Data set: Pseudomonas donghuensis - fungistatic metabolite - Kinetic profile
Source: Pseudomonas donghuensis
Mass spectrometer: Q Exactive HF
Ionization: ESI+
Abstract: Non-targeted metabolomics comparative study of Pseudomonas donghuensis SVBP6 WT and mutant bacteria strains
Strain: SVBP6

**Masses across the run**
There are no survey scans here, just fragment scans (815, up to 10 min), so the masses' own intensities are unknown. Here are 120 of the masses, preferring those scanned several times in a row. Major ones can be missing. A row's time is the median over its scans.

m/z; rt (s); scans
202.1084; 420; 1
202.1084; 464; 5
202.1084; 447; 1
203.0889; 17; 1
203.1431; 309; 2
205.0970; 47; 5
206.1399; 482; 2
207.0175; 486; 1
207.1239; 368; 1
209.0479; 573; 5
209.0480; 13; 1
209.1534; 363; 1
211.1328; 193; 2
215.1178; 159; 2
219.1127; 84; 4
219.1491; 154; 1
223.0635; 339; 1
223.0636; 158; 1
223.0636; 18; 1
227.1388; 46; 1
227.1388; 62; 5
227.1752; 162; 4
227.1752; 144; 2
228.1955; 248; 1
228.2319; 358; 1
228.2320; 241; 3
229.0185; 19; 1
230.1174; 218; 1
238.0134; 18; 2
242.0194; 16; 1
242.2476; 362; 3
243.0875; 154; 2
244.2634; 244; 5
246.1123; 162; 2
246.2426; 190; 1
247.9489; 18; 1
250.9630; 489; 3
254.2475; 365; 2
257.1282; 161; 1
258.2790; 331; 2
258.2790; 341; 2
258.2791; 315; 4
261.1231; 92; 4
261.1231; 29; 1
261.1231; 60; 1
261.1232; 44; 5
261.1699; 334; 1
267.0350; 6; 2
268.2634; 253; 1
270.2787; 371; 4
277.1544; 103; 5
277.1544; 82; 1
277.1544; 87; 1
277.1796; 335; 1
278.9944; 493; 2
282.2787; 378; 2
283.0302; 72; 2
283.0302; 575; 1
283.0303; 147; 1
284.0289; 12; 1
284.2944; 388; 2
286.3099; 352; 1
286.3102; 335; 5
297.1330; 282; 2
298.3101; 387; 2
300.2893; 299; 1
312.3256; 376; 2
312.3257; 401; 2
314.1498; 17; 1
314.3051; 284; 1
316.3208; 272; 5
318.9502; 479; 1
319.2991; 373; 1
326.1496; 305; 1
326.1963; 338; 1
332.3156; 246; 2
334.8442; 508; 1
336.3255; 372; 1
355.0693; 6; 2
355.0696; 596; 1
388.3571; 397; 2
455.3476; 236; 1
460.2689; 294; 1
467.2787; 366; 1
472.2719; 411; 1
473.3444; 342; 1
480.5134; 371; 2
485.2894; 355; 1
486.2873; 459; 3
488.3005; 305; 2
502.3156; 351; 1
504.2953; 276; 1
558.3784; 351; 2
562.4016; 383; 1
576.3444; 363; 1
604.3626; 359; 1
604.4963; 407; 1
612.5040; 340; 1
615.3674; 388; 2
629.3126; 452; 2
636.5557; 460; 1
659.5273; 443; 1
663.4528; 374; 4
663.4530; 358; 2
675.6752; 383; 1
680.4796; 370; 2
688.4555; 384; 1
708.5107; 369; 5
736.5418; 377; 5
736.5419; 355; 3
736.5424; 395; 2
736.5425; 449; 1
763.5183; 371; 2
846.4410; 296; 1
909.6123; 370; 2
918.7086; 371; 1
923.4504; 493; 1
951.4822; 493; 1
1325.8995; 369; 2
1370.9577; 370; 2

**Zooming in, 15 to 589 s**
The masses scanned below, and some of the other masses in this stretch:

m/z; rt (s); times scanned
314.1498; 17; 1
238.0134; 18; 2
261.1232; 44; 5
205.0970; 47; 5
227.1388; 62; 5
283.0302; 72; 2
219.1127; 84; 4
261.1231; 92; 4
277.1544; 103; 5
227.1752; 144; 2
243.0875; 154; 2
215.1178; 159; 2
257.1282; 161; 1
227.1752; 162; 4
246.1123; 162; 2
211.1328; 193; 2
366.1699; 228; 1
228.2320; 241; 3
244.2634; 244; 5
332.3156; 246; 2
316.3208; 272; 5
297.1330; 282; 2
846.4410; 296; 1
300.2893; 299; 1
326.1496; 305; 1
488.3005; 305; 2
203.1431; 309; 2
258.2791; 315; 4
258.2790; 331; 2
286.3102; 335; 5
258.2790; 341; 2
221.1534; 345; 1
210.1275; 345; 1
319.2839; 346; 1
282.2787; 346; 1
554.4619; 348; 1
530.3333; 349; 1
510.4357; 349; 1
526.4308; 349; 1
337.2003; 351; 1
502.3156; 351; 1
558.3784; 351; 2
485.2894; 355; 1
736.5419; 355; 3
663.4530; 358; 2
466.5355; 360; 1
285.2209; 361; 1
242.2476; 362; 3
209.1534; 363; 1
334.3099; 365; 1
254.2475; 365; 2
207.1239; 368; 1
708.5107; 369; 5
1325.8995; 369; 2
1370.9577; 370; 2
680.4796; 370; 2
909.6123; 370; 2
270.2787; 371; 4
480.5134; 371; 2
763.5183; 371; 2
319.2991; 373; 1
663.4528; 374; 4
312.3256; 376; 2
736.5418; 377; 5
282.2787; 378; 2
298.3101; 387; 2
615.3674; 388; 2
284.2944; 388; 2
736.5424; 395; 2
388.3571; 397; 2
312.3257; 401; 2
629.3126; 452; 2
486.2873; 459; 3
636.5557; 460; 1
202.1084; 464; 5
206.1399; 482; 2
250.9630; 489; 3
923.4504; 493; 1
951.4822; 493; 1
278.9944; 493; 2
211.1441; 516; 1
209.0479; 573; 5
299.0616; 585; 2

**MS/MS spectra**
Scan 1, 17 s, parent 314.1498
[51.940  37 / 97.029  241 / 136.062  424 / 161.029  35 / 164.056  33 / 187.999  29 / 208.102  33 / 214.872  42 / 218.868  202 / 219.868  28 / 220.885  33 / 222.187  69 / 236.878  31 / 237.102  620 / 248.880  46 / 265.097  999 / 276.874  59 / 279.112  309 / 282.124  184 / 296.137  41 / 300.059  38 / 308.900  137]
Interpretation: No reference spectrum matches. Formula: undetermined. Losses from the precursor: CH4O to 282.124, H2O + NH3 to 279.112. Fragments with one fitting formula: 136.062 C5H6N5+, 97.029 C5H5O2+. Commonly read as 136.062 (protonated adenine), though other structures fit.

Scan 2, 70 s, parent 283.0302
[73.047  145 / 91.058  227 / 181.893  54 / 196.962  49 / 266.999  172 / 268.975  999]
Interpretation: Reads as inorganic or metal-containing ion. Confidence 0.80.

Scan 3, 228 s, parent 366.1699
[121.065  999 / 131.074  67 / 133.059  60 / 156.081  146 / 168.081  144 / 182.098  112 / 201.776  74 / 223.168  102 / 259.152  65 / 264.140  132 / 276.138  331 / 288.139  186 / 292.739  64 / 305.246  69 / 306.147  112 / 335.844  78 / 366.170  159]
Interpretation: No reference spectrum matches. Formula: undetermined. Fragments with one fitting formula: 156.081 C11H10N+, 121.065 C8H9O+.

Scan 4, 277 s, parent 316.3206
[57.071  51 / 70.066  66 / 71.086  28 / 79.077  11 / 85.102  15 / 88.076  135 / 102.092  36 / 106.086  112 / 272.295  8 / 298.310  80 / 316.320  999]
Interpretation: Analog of Lauryldiethanolamine (CCCCCCCCCCCCN(CCO)CCO); mass difference +42.0470, +C3H6. Likely C19H41NO2, observed as [M+H]+. Suggests C3H6 more (longer chain). The link is tentative.
Peak assignments:
  m/z 57.071 C4H9+
  m/z 70.066 C4H8N+
  m/z 71.086 C5H11+
  m/z 85.102 C6H13+
  m/z 88.076 C4H10NO+
  m/z 102.092 C5H12NO+
  m/z 106.086 C4H12NO2+
  m/z 272.295 C17H38NO+ loss of C2H4O
  m/z 298.310 C19H40NO+ loss of H2O
  m/z 316.320 precursor

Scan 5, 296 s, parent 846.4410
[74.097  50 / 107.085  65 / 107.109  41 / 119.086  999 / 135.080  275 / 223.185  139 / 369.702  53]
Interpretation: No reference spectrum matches. Formula: undetermined. Fragments with one fitting formula: 135.080 C9H11O+, 119.086 C9H11+, 107.085 C8H11+.

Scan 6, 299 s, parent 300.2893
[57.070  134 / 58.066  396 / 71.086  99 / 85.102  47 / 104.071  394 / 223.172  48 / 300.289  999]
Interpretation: Composition C18H38NO2+; not identified further. Confidence 1.00.
Ranked candidates:
  laurcetium, CCCCCCCCCCCC[N+](C)(C)CC(=O)OCC as [M]+ 6%
  carboxymethyl-dimethyl-tetradecylazanium, CCCCCCCCCCCCCC[N+](C)(C)CC(=O)O as [M+H]+ 4%
  not listed 90%
Peak assignments:
  m/z 57.070 C4H9+
  m/z 58.066 C3H8N+
  m/z 71.086 C5H11+
  m/z 85.102 C6H13+
  m/z 104.071 C4H10NO2+
  m/z 300.289 precursor

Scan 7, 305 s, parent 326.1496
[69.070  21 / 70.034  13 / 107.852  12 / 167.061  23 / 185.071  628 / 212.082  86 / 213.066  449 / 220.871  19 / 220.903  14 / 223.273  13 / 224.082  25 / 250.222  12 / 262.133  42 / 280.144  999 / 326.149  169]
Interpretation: Likely formula C18H19N3O3 ([M+H]+, ion C18H20N3O3+). Confidence 1.00.
Ranked candidates for C18H19N3O3 [M+H]+:
  CCC(C)C(NC(=O)c1cc2c(cn1)[nH]c1ccccc12)C(=O)O 5%
  CC(C)CC(NC(=O)c1nccc2c1[nH]c1ccccc12)C(=O)O (in silico) 4%
  CC(C)CC(NC(=O)c1cc2c(cn1)[nH]c1ccccc12)C(=O)O 3%
  not listed 88%
Peak assignments:
  m/z 185.071 C11H9N2O+
  m/z 212.082 C12H10N3O+
  m/z 213.066 C12H9N2O2+
  m/z 262.133 C17H16N3+ loss of CH2O2 + H2O
  m/z 280.144 C17H18N3O+ loss of CH2O2
  m/z 326.149 precursor

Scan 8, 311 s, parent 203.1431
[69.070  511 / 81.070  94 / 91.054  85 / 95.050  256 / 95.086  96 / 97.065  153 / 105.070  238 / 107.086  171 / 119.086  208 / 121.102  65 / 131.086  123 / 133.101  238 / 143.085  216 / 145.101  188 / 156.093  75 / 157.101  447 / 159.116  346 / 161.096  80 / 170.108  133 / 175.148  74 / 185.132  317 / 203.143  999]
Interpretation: Composition C14H19O+; not identified further. Confidence 1.00.
Peak assignments:
  m/z 69.070 C5H9+
  m/z 81.070 C6H9+
  m/z 91.054 C7H7+
  m/z 95.050 C6H7O+
  m/z 95.086 C7H11+
  m/z 97.065 C6H9O+
  m/z 105.070 C8H9+ loss of C6H10O
  m/z 107.086 C8H11+ loss of C6H8O
  m/z 119.086 C9H11+ loss of C5H8O
  m/z 121.102 C9H13+ loss of C5H6O
  m/z 131.086 C10H11+ loss of C4H8O
  m/z 133.101 C10H13+ loss of C4H6O
  m/z 143.085 C11H11+ loss of C3H8O
  m/z 145.101 C11H13+ loss of C3H6O
  m/z 156.093 C12H12+•
  m/z 157.101 C12H13+ loss of C2H6O
  m/z 159.116 C12H15+ loss of C2H4O
  m/z 161.096 C11H13O+ loss of C3H6
  m/z 170.108 C13H14+•
  m/z 175.148 C13H19+ loss of CO
  m/z 185.132 C14H17+ loss of H2O
  m/z 203.143 precursor

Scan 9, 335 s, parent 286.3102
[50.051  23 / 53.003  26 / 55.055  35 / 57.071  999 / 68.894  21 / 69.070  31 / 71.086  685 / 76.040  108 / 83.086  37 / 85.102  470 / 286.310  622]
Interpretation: Composition C18H40NO+; not identified further. Confidence 1.00.
Peak assignments:
  m/z 57.071 C4H9+
  m/z 71.086 C5H11+
  m/z 85.102 C6H13+
  m/z 286.310 precursor

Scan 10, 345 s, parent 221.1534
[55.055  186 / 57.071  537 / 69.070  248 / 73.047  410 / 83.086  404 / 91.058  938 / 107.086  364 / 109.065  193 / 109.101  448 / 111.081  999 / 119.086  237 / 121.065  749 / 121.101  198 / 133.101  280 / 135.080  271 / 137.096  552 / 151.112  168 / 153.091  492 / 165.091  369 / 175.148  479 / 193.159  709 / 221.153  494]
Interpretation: Composition C14H21O2+; not identified further. Confidence 1.00.
Peak assignments:
  m/z 55.055 C4H7+
  m/z 57.071 C4H9+
  m/z 69.070 C5H9+
  m/z 83.086 C6H11+
  m/z 107.086 C8H11+
  m/z 109.065 C7H9O+
  m/z 109.101 C8H13+
  m/z 111.081 C7H11O+
  m/z 119.086 C9H11+
  m/z 121.065 C8H9O+
  m/z 121.101 C9H13+
  m/z 133.101 C10H13+ loss of C4H8O2
  m/z 135.080 C9H11O+ loss of C5H10O
  m/z 137.096 C9H13O+ loss of C5H8O
  m/z 151.112 C10H15O+ loss of C4H6O
  m/z 153.091 C9H13O2+ loss of C5H8
  m/z 165.091 C10H13O2+ loss of C4H8
  m/z 175.148 C13H19+ loss of CH2O2
  m/z 193.159 C13H21O+ loss of CO
  m/z 221.153 precursor

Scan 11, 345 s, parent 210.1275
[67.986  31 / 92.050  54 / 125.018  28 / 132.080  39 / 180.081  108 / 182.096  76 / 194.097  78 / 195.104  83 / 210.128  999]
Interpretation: Composition C15H16N+; not identified further. Confidence 1.00.
Peak assignments:
  m/z 92.050 C6H6N+
  m/z 132.080 C9H10N+ loss of C6H6
  m/z 180.081 C13H10N+ loss of C2H6
  m/z 182.096 C13H12N+ loss of C2H4
  m/z 194.097 C14H12N+ loss of CH4
  m/z 195.104 C14H13N+•
  m/z 210.128 precursor

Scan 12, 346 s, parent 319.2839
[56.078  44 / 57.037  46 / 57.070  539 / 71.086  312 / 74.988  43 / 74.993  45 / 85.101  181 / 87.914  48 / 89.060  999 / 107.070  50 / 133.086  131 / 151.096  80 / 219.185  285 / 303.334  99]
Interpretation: Neutral formula C18H38O4 ([M+H]+); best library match Triethylene Glycol Monododecyl Ether, SMILES CCCCCCCCCCCCOCCOCCOCCO. Chain, branch and double-bond positions are not determined.
Peak assignments:
  m/z 57.070 C4H9+
  m/z 71.086 C5H11+
  m/z 85.101 C6H13+
  m/z 107.070 C4H11O3+
  m/z 151.096 C6H15O4+

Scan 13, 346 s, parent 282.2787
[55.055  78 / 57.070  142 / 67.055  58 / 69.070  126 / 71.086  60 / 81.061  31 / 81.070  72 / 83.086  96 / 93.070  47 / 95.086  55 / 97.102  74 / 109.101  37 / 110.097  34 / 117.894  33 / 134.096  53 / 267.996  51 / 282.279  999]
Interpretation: Composition C18H36NO+; not identified further. Confidence 1.00.
Peak assignments:
  m/z 55.055 C4H7+
  m/z 57.070 C4H9+
  m/z 67.055 C5H7+
  m/z 69.070 C5H9+
  m/z 71.086 C5H11+
  m/z 81.070 C6H9+
  m/z 83.086 C6H11+
  m/z 93.070 C7H9+
  m/z 95.086 C7H11+
  m/z 97.102 C7H13+
  m/z 109.101 C8H13+
  m/z 110.097 C7H12N+
  m/z 282.279 precursor

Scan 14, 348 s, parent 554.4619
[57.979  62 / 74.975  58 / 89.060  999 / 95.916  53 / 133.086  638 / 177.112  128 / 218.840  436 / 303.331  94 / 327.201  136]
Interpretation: Likely formula C29H60O8 ([M+NH4]+, ion C29H64NO8+). Confidence 0.95.
Ranked candidates for C29H60O8 [M+NH4]+:
  CCCCCCCCCCCCCCCOCCOCCOCCOCCOCCOCCOCCO 24%
  CCCCCCCCCCCCCC(C)OCCOCCOCCOCCOCCOCCOCCO (in silico) 6%
  not listed 70%
Peak assignments:
  m/z 327.201 C14H31O8+

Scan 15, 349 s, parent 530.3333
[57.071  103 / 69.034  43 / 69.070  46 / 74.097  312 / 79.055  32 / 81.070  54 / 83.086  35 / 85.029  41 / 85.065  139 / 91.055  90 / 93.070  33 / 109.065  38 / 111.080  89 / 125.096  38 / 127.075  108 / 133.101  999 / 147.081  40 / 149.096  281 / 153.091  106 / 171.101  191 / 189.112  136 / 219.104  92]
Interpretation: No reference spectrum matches. Formula: undetermined. Fragments with one fitting formula: 171.101 C9H15O3+, 153.091 C9H13O2+, 149.096 C10H13O+, 133.101 C10H13+, 127.075 C7H11O2+, 111.080 C7H11O+, 91.055 C7H7+, 85.065 C5H9O+, 81.070 C6H9+.

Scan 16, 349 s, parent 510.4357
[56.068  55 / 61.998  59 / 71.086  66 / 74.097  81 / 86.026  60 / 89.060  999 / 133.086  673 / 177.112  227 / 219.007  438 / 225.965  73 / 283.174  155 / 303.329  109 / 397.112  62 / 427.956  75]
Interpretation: Likely formula C27H56O7 ([M+NH4]+, ion C27H60NO7+). Confidence 0.89.
Ranked candidates for C27H56O7 [M+NH4]+:
  CCCCCCCCCCCCCCCOCCOCCOCCOCCOCCOCCO 36%
  CCCCCCCCCCCCCC(C)OCCOCCOCCOCCOCCOCCO (in silico) 7%
  not listed 57%
Peak assignments:
  m/z 71.086 C5H11+
  m/z 283.174 C12H27O7+

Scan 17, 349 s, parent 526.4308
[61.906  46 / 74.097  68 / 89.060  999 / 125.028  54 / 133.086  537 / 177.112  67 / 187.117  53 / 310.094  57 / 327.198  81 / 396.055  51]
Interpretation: Likely formula C27H56O8 ([M+NH4]+, ion C27H60NO8+). Confidence 0.96.
Ranked candidates for C27H56O8 [M+NH4]+:
  CCCCCCCCCCCCCOCCOCCOCCOCCOCCOCCOCCO 19%
  CCCCCCCCCCCC(C)OCCOCCOCCOCCOCCOCCOCCO (in silico) 10%
  not listed 71%

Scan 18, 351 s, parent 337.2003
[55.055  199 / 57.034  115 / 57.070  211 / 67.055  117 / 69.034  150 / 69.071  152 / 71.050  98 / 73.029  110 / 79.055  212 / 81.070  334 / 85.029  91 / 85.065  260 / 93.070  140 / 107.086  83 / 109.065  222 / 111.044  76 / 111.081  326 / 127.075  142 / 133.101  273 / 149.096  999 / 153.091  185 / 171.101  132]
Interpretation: Likely formula C19H28O5 ([M+H]+, ion C19H29O5+). Confidence 0.93.
Peak assignments:
  m/z 55.055 C4H7+
  m/z 57.034 C3H5O+
  m/z 57.070 C4H9+
  m/z 67.055 C5H7+
  m/z 69.034 C4H5O+
  m/z 69.071 C5H9+
  m/z 71.050 C4H7O+
  m/z 73.029 C3H5O2+
  m/z 79.055 C6H7+
  m/z 81.070 C6H9+
  m/z 85.029 C4H5O2+
  m/z 85.065 C5H9O+
  m/z 93.070 C7H9+
  m/z 107.086 C8H11+
  m/z 109.065 C7H9O+
  m/z 111.044 C6H7O2+
  m/z 111.081 C7H11O+
  m/z 127.075 C7H11O2+
  m/z 133.101 C10H13+
  m/z 149.096 C10H13O+
  m/z 153.091 C9H13O2+
  m/z 171.101 C9H15O3+

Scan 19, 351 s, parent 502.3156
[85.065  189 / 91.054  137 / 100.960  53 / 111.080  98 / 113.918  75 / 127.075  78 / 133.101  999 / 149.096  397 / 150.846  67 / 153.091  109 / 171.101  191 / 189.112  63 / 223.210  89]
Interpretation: C29H40O6, [M+NH4]+: CCCc1ccc(C2OC(C(O)CO)C3OC(c4ccc(CCC)cc4)OC(CCC)C3O2)cc1 or an isomer (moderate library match).
Peak assignments:
  m/z 85.065 C5H9O+
  m/z 91.054 C7H7+
  m/z 133.101 C10H13+
  m/z 149.096 C10H13O+
  m/z 153.091 C9H13O2+
  m/z 171.101 C9H15O3+
  m/z 189.112 C9H17O4+

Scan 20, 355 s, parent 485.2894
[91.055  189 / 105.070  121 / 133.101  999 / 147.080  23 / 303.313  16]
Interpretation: Elutes with scan 19, and together they fit one molecule, C29H40O6, as [M+NH4]+ there and [M+H]+ here. [M+H]+ of C29H40O6, probably CCCc1ccc(C2OC(C(O)CO)C3OC(c4ccc(CCC)cc4)OC(CCC)C3O2)cc1. Confidence 0.87.
Ranked candidates for C29H40O6 [M+H]+:
  CCCc1ccc(C2OC(C(O)CO)C3OC(c4ccc(CCC)cc4)OC(CCC)C3O2)cc1 87%
  not listed 13%
Peak assignments:
  m/z 91.055 C7H7+ benzyl/tropylium
  m/z 105.070 C8H9+
  m/z 133.101 C10H13+

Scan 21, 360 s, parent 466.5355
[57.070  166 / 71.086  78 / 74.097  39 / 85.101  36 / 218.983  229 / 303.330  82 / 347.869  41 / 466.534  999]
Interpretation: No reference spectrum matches. Formula: undetermined. Fragments with one fitting formula: 85.101 C6H13+, 74.097 C4H12N+, 71.086 C5H11+.

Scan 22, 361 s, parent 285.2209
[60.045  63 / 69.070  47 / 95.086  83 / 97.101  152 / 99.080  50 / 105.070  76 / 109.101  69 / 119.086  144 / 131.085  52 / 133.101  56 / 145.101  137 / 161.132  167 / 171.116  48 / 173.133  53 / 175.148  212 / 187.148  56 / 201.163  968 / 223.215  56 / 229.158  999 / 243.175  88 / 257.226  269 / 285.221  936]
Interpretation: Composition C20H29O+; not identified further. Confidence 1.00.
Peak assignments:
  m/z 69.070 C5H9+
  m/z 95.086 C7H11+
  m/z 97.101 C7H13+
  m/z 99.080 C6H11O+
  m/z 105.070 C8H9+
  m/z 109.101 C8H13+
  m/z 119.086 C9H11+
  m/z 131.085 C10H11+
  m/z 133.101 C10H13+
  m/z 145.101 C11H13+
  m/z 161.132 C12H17+
  m/z 171.116 C13H15+
  m/z 173.133 C13H17+
  m/z 175.148 C13H19+
  m/z 187.148 C14H19+ loss of C6H10O
  m/z 201.163 C15H21+ loss of C5H8O
  m/z 229.158 C16H21O+ loss of C4H8
  m/z 243.175 C17H23O+ loss of C3H6
  m/z 257.226 C19H29+ loss of CO
  m/z 285.221 precursor

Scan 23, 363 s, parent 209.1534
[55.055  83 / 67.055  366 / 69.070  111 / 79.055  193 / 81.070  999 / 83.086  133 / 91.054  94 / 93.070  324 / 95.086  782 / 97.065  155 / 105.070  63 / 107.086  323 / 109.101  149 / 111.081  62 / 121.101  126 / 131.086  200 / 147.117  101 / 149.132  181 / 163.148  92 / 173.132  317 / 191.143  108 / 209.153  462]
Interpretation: Composition C13H21O2+; not identified further. Confidence 1.00.
Peak assignments:
  m/z 55.055 C4H7+
  m/z 67.055 C5H7+
  m/z 69.070 C5H9+
  m/z 79.055 C6H7+
  m/z 81.070 C6H9+
  m/z 83.086 C6H11+
  m/z 91.054 C7H7+
  m/z 93.070 C7H9+
  m/z 95.086 C7H11+
  m/z 97.065 C6H9O+
  m/z 105.070 C8H9+
  m/z 107.086 C8H11+
  m/z 109.101 C8H13+
  m/z 111.081 C7H11O+ loss of C6H10O
  m/z 121.101 C9H13+ loss of C4H8O2
  m/z 131.086 C10H11+
  m/z 147.117 C11H15+ loss of C2H6O2
  m/z 149.132 C11H17+ loss of C2H4O2
  m/z 163.148 C12H19+ loss of CH2O2
  m/z 173.132 C13H17+ loss of 2 H2O
  m/z 191.143 C13H19O+ loss of H2O
  m/z 209.153 precursor

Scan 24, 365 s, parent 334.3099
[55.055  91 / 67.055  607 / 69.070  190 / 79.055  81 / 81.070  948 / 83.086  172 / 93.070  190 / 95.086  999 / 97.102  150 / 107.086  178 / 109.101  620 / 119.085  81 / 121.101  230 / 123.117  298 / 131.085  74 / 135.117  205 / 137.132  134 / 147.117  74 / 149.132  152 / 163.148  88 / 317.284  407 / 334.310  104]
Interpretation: Composition C22H40NO+; not identified further. Confidence 1.00.
Peak assignments:
  m/z 55.055 C4H7+
  m/z 67.055 C5H7+
  m/z 69.070 C5H9+
  m/z 79.055 C6H7+
  m/z 81.070 C6H9+
  m/z 83.086 C6H11+
  m/z 93.070 C7H9+
  m/z 95.086 C7H11+
  m/z 97.102 C7H13+
  m/z 107.086 C8H11+
  m/z 109.101 C8H13+
  m/z 119.085 C9H11+
  m/z 121.101 C9H13+
  m/z 123.117 C9H15+
  m/z 131.085 C10H11+
  m/z 135.117 C10H15+
  m/z 137.132 C10H17+
  m/z 147.117 C11H15+
  m/z 149.132 C11H17+
  m/z 163.148 C12H19+
  m/z 317.284 C22H37O+ loss of NH3
  m/z 334.310 precursor

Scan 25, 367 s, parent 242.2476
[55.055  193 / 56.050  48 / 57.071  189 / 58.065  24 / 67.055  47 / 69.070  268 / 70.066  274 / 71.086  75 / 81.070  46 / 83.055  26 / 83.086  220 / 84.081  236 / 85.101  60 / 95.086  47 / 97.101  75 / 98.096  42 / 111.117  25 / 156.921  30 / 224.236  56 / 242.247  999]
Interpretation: Likely formula C15H31NO ([M+H]+, ion C15H32NO+). Confidence 0.93.
Peak assignments:
  m/z 55.055 C4H7+
  m/z 56.050 C3H6N+
  m/z 57.071 C4H9+
  m/z 58.065 C3H8N+
  m/z 67.055 C5H7+
  m/z 69.070 C5H9+
  m/z 70.066 C4H8N+
  m/z 71.086 C5H11+
  m/z 81.070 C6H9+
  m/z 83.086 C6H11+
  m/z 84.081 C5H10N+
  m/z 85.101 C6H13+
  m/z 95.086 C7H11+
  m/z 97.101 C7H13+
  m/z 98.096 C6H12N+
  m/z 111.117 C8H15+
  m/z 224.236 C15H30N+ loss of H2O
  m/z 242.247 precursor

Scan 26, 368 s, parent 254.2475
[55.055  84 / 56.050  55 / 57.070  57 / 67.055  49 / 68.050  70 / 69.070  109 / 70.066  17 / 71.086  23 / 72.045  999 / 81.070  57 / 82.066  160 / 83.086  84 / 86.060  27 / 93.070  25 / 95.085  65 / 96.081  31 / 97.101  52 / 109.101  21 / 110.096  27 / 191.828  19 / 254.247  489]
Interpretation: Likely formula C16H31NO ([M+H]+, ion C16H32NO+). Confidence 0.95.
Ranked candidates for C16H31NO [M+H]+:
  CCCCCCCCCCCCCC=CC=NO (in silico) 21%
  not listed 79%
Peak assignments:
  m/z 55.055 C4H7+
  m/z 56.050 C3H6N+
  m/z 57.070 C4H9+
  m/z 67.055 C5H7+
  m/z 68.050 C4H6N+
  m/z 69.070 C5H9+
  m/z 72.045 C3H6NO+
  m/z 81.070 C6H9+
  m/z 82.066 C5H8N+
  m/z 83.086 C6H11+
  m/z 95.085 C7H11+
  m/z 97.101 C7H13+
  m/z 254.247 precursor

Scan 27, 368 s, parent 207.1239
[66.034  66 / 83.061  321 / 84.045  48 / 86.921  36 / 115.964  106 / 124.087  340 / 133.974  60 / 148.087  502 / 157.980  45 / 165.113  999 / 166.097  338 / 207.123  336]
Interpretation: Composition C10H15N4O+; not identified further. Confidence 1.00.
Peak assignments:
  m/z 66.034 C4H4N+
  m/z 83.061 C4H7N2+
  m/z 84.045 C4H6NO+
  m/z 124.087 C6H10N3+ loss of C4H5NO
  m/z 148.087 C8H10N3+ loss of C2H5NO
  m/z 165.113 C8H13N4+ loss of C2H2O
  m/z 166.097 C8H12N3O+ loss of C2H3N
  m/z 207.123 precursor

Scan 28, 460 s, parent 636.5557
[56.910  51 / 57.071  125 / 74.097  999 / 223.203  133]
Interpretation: Tentative composition C39H74NO5+. Confidence 0.62.
Peak assignments:
  m/z 57.071 C4H9+

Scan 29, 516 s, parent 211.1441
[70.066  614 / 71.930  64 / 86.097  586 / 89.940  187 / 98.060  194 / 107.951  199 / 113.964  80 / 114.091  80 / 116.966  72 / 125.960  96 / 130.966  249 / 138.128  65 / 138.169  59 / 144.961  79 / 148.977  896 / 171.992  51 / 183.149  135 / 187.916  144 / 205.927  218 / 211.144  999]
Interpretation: Composition C11H19N2O2+; not identified further.

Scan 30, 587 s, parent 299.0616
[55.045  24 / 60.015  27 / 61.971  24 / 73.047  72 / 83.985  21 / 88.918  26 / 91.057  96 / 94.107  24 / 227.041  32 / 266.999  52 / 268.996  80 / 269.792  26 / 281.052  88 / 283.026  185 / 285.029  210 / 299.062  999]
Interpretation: Reads as metal adduct ion. Confidence 0.52.

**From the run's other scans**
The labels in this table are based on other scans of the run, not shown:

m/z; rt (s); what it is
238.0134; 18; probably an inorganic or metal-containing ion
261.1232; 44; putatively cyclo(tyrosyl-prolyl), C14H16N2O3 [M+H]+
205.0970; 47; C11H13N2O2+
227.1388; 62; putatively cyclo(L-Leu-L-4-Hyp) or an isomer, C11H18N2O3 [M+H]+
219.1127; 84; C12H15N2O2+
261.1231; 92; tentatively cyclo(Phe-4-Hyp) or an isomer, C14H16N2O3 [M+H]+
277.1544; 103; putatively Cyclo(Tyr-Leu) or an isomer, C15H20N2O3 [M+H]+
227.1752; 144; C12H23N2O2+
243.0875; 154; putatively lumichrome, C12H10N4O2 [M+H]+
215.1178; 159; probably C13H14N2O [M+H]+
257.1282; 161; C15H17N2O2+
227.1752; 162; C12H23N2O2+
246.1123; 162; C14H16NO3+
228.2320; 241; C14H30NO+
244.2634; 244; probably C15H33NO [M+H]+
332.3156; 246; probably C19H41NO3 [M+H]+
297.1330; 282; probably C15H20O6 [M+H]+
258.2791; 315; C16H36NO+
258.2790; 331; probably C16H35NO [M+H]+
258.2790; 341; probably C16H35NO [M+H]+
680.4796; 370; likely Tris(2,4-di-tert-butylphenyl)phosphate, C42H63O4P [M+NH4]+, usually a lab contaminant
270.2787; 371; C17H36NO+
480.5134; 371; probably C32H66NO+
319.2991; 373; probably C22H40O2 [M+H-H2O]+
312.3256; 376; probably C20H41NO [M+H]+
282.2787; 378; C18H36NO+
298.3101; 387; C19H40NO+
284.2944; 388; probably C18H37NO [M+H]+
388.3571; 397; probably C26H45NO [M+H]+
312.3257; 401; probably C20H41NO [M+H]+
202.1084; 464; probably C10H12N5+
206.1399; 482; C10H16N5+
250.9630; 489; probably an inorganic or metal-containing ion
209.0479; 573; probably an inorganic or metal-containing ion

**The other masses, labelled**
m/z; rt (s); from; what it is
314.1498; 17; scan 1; unlabelled
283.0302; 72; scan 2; probably an inorganic or metal-containing ion
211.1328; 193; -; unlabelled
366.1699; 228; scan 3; unlabelled
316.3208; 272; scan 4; probably C19H41NO2 [M+H]+
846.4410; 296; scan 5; unlabelled
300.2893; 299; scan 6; C18H38NO2+
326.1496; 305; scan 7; probably C18H19N3O3 [M+H]+
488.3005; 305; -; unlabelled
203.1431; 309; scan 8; C14H19O+
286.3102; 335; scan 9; C18H40NO+
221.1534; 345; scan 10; C14H21O2+
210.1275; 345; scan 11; C15H16N+
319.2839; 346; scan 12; putatively Triethylene Glycol Monododecyl Ether or an isomer, C18H38O4 [M+H]+, usually a lab contaminant
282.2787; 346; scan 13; C18H36NO+
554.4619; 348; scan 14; probably C29H60O8 [M+NH4]+
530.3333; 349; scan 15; unlabelled
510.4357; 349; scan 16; probably C27H56O7 [M+NH4]+
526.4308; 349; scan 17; probably C27H56O8 [M+NH4]+
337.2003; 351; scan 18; probably C19H28O5 [M+H]+
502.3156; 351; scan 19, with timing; probably [M+NH4]+ of the molecule that gives 485.2894 (C29H40O6)
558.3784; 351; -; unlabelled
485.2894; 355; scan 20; likely CCCc1ccc(C2OC(C(O)CO)C3OC(c4ccc(CCC)cc4)OC(CCC)C3O2)cc1, C29H40O6 [M+H]+
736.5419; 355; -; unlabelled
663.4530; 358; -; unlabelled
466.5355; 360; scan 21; unlabelled
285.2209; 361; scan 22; C20H29O+
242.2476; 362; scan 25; probably C15H31NO [M+H]+
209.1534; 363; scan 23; C13H21O2+
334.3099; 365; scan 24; C22H40NO+
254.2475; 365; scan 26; probably C16H31NO [M+H]+
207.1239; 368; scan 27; C10H15N4O+
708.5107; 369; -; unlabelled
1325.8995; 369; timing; probably [2M+H]+ of the molecule that gives 680.4796 (likely Tris(2,4-di-tert-butylphenyl)phosphate), usually a lab contaminant
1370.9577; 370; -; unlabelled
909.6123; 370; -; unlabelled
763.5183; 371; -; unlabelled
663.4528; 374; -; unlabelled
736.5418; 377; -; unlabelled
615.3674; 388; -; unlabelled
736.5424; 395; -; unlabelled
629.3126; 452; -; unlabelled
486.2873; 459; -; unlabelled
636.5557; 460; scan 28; tentatively C39H74NO5+
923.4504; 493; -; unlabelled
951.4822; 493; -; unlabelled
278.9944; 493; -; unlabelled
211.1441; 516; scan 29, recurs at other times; probably C11H19N2O2+ (perhaps background, or a peak's tail)
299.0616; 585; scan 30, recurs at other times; probably a metal adduct ion (perhaps background, or a peak's tail)

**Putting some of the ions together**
- At 355 s, 2 masses probably come from one molecule, likely CCCc1ccc(C2OC(C(O)CO)C3OC(c4ccc(CCC)cc4)OC(CCC)C3O2)cc1 (C29H40O6): 485.2894 [M+H]+ and 502.3156 [M+NH4]+.
- At 370 s, 2 masses probably come from one molecule, likely Tris(2,4-di-tert-butylphenyl)phosphate (C42H63O4P), usually a lab contaminant: 680.4796 [M+NH4]+ and 1325.8995 [2M+H]+.